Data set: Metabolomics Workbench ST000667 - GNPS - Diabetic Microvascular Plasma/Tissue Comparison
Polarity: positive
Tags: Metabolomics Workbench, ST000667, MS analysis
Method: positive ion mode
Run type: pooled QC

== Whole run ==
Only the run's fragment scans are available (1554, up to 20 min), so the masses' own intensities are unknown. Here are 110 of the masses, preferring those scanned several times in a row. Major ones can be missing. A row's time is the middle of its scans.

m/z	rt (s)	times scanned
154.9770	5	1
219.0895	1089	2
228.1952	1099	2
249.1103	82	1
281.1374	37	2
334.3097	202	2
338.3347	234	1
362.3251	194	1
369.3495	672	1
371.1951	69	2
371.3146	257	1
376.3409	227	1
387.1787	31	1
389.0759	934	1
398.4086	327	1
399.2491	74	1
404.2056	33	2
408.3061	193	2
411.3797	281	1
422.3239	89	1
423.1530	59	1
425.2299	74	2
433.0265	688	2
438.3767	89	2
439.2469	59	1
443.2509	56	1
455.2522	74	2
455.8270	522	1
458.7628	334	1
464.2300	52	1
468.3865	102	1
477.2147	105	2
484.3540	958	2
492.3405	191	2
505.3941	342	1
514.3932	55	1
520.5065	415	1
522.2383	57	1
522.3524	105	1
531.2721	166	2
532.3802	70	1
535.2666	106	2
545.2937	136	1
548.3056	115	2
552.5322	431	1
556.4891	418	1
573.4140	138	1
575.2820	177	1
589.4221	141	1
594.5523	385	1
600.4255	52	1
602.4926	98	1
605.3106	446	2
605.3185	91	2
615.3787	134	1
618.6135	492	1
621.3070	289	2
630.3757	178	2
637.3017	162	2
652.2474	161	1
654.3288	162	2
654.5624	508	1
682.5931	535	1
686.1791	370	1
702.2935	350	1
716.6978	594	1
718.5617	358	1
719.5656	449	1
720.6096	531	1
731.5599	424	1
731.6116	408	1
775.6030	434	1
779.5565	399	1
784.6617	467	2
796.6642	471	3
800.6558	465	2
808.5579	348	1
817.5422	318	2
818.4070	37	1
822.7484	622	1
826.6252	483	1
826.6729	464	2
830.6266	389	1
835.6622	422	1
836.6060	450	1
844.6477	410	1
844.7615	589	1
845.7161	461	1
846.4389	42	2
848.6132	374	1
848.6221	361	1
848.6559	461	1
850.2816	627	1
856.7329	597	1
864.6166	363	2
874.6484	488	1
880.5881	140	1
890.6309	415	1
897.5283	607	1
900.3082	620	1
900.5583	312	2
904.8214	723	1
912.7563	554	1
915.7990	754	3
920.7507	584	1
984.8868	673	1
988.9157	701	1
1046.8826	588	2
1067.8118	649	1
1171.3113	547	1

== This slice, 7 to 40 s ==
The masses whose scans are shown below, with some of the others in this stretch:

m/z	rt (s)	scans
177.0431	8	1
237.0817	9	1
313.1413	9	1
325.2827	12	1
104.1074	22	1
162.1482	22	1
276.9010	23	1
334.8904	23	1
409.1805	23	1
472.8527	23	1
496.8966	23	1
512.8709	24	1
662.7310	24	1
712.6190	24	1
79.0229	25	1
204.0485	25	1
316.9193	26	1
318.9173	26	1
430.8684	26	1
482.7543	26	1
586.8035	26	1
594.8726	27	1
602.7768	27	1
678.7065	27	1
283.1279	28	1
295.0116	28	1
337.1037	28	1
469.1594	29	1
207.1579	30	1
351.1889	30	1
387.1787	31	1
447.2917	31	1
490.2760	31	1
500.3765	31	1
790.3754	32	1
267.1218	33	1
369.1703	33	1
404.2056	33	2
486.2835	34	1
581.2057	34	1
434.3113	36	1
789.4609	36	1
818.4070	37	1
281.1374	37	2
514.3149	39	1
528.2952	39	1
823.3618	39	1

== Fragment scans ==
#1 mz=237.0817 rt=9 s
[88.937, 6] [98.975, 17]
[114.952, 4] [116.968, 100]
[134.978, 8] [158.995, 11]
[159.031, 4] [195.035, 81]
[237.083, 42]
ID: Likely inorganic or metal-containing ion.

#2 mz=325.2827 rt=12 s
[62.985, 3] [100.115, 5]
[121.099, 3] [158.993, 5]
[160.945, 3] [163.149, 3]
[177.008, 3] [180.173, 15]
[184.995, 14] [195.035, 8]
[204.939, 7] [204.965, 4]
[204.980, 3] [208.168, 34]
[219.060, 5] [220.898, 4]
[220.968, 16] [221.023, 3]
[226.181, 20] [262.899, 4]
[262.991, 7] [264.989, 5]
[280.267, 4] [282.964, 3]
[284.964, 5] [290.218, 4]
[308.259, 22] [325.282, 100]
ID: Mass differences fit NH3 to 308.259. Tentative formulas, best first: C19H37N2O2+ 0.41.

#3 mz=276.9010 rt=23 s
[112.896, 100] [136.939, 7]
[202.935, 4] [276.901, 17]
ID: Likely salt cluster ion: C4H6O4ClNa2K2+.

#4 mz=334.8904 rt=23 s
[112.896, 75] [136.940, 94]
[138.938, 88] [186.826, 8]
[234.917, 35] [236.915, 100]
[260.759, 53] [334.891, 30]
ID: Likely inorganic or metal-containing ion.

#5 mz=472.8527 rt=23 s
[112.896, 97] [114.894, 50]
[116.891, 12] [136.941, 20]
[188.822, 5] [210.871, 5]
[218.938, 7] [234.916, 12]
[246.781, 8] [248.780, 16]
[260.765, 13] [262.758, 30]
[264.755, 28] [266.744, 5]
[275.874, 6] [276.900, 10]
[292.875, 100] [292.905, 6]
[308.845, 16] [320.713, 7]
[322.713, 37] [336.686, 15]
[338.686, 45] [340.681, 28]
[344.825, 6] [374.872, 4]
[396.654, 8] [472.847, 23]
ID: Likely inorganic or metal-containing ion. This scan alone may not settle the call.

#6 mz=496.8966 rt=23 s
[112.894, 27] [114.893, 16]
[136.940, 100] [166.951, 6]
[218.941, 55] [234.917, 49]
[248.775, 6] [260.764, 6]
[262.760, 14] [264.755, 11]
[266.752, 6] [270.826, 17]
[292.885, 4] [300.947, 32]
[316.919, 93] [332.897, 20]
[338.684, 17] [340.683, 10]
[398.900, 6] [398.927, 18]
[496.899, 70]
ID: Likely inorganic or metal-containing ion.

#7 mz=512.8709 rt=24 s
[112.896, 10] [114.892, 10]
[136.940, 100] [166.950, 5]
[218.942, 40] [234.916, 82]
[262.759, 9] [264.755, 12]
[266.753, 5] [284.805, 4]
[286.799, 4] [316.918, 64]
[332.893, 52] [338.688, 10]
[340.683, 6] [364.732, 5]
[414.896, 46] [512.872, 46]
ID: Likely inorganic or metal-containing ion.

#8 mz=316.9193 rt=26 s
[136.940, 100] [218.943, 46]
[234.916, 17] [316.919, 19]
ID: Likely salt cluster ion: C4H9O8PNaK2+.

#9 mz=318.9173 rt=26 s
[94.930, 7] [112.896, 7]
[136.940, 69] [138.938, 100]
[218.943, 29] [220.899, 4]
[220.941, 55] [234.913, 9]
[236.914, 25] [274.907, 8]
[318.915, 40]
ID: Likely inorganic or metal-containing ion.

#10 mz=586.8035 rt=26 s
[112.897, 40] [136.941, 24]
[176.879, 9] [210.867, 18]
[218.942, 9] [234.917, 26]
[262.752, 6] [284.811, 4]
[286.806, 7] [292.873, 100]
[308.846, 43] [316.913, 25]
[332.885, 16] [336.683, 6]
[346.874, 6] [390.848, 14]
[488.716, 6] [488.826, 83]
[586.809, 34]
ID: Likely inorganic or metal-containing ion.

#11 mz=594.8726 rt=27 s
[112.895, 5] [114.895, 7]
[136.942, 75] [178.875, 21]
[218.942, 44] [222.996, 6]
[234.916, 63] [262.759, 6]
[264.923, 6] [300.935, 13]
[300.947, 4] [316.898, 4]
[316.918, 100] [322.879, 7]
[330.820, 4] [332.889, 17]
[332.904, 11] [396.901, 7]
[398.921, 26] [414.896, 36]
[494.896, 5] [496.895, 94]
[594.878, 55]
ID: Likely inorganic or metal-containing ion.

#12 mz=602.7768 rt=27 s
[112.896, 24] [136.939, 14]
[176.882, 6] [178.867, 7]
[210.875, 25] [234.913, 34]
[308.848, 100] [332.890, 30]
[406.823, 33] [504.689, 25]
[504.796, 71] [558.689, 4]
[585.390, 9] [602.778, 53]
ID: Likely inorganic or metal-containing ion.

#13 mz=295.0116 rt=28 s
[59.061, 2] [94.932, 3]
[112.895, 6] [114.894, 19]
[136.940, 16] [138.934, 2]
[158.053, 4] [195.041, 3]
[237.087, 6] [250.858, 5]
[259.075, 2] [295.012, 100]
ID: Likely inorganic or metal-containing ion.

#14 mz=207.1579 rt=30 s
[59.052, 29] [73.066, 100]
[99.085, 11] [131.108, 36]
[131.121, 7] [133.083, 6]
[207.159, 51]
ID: Best ion formula, uncertain: C10H23O4+. This scan alone may not settle the call.

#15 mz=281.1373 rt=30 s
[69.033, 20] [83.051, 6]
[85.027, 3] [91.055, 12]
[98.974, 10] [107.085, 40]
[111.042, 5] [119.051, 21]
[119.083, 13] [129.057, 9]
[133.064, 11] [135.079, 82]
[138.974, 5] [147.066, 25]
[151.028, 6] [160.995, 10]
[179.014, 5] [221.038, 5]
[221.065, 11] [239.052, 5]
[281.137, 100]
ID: Composition C15H21O5+; not identified further. This scan alone may not settle the call.

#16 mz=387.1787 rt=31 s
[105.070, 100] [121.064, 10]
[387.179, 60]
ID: [M+H]+ of C22H26O6; best candidate, uncertain: Cc1ccc(C2OC3COC(c4ccc(C)cc4)OC3C(C(O)CO)O2)cc1.
Annotated peaks: 105.070 C8H9+; 121.064 C8H9O+; 387.179 C22H27O6+ precursor
Chance of each structure for C22H26O6 [M+H]+: Cc1ccc(C2OC3COC(c4ccc(C)cc4)OC3C(C(O)CO)O2)cc1, p=50%; Cc1ccc(C2OCC(C3OC(c4ccc(C)cc4)OC3C(O)CO)O2)cc1, p=5%; Cc1ccc(C2OCC(C(O)C(O)C3COC(c4ccc(C)cc4)O3)O2)cc1, p=4%; not listed, p=41%

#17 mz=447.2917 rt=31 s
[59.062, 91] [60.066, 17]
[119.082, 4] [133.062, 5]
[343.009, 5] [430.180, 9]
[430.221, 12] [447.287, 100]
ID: Composition C21H44NaO8+; not identified further. Another ion of the same compound would help confirm this.

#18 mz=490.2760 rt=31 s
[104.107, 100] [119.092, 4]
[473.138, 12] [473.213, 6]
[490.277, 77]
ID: Best ion formula, uncertain: C27H40NO7+.
Annotated peaks: 104.107 C5H14NO+; 490.277 C27H40NO7+ precursor

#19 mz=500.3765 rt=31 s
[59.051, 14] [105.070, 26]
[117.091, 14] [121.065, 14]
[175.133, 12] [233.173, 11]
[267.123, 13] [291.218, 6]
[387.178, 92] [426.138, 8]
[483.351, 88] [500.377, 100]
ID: Composition C24H54NO9+; not identified further. Class: Organooxygen compounds.
Annotated peaks: 105.070 C8H9+; 117.091 C6H13O2+; 121.065 C8H9O+; 175.133 C9H19O3+; 233.173 C12H25O4+; 483.351 C24H51O9+ (loss of NH3); 500.377 C24H54NO9+ precursor

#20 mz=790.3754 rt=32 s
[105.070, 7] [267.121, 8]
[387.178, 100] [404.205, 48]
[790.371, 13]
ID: Appears at about the same time as scan 16, and the two masses fit one molecule, C22H26O6, as [M+H]+ there and [2M+NH4]+ here. So this ion is probably C44H56NO12+.
Annotated peaks: 105.070 C8H9+; 267.121 C14H19O5+; 387.178 C22H27O6+; 404.205 C22H30NO6+; 790.371 C44H56NO12+ precursor

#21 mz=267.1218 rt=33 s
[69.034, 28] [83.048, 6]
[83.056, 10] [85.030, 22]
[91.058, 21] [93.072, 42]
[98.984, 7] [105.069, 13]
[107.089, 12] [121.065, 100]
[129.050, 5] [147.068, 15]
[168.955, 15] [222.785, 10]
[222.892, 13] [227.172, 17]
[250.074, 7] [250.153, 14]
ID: Mass differences fit C6H10O4 to 121.065. Fragments with one fitting formula: 105.069 C8H9+, 69.034 C4H5O+.

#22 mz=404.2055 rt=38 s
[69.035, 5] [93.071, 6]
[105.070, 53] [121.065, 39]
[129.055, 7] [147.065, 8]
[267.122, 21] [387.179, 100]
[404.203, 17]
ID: Comes out with scan 16, and the two masses fit one molecule, C22H26O6, as [M+H]+ there and [M+NH4]+ here. That would make the ion C22H30NO6+.
Annotated peaks: 105.070 C8H9+; 121.065 C8H9O+; 129.055 C6H9O3+; 147.065 C6H11O4+; 267.122 C14H19O5+ (loss of C8H11NO); 387.179 C22H27O6+ (loss of NH3); 404.203 C22H30NO6+ precursor
Chance of each structure for C22H26O6 [M+NH4]+: Cc1ccc(C2OC3COC(c4ccc(C)cc4)OC3C(C(O)CO)O2)cc1, p=47%; Cc1cccc(C2OC3COC(c4cccc(C)c4)OC3C(C(O)CO)O2)c1, p=6%; Cc1ccccc1C1OC2COC(c3ccccc3C)OC2C(C(O)CO)O1, p=5%; Cc1ccc(C2OCC(C3OC(c4ccc(C)cc4)OC3C(O)CO)O2)cc1, p=4%; not listed, p=38%

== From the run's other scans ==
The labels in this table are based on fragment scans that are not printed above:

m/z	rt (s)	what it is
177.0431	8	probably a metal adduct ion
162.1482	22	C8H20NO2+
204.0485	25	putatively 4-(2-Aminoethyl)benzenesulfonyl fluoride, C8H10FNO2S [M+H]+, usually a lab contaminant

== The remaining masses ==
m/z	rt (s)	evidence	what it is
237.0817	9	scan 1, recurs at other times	probably an inorganic or metal-containing ion (perhaps background, or a peak's tail)
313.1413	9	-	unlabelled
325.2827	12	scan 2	unlabelled
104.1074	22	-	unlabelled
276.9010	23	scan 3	probably a salt cluster ion
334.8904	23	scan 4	probably an inorganic or metal-containing ion
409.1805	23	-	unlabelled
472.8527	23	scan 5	probably an inorganic or metal-containing ion
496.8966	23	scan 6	probably an inorganic or metal-containing ion
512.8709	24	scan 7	probably an inorganic or metal-containing ion
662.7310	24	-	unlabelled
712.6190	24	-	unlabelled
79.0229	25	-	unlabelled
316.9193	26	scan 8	probably a salt cluster ion
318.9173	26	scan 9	probably an inorganic or metal-containing ion
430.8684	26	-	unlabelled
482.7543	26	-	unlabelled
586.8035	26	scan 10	probably an inorganic or metal-containing ion
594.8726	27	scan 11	probably an inorganic or metal-containing ion
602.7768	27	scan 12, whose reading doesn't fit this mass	unlabelled
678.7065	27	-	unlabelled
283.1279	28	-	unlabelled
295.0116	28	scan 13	probably an inorganic or metal-containing ion
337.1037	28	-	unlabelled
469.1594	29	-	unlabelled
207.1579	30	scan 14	tentatively C10H23O4+
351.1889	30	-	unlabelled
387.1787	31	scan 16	tentatively Cc1ccc(C2OC3COC(c4ccc(C)cc4)OC3C(C(O)CO)O2)cc1, C22H26O6 [M+H]+
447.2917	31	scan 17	probably C21H44NaO8+
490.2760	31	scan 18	tentatively C27H40NO7+
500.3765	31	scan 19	C24H54NO9+
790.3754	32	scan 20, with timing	probably [2M+NH4]+ of the molecule that gives 387.1787 (C22H26O6)
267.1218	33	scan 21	unlabelled
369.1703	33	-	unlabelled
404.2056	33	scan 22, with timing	probably [M+NH4]+ of the molecule that gives 387.1787 (C22H26O6)
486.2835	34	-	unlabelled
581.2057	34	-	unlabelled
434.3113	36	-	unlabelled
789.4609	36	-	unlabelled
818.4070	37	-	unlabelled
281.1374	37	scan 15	probably C15H21O5+
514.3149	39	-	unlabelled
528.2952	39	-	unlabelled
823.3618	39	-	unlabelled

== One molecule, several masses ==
- At 31 s, 3 masses probably come from one molecule, tentatively Cc1ccc(C2OC3COC(c4ccc(C)cc4)OC3C(C(O)CO)O2)cc1 (C22H26O6): 387.1787 [M+H]+, 404.2056 [M+NH4]+ and 790.3754 [2M+NH4]+.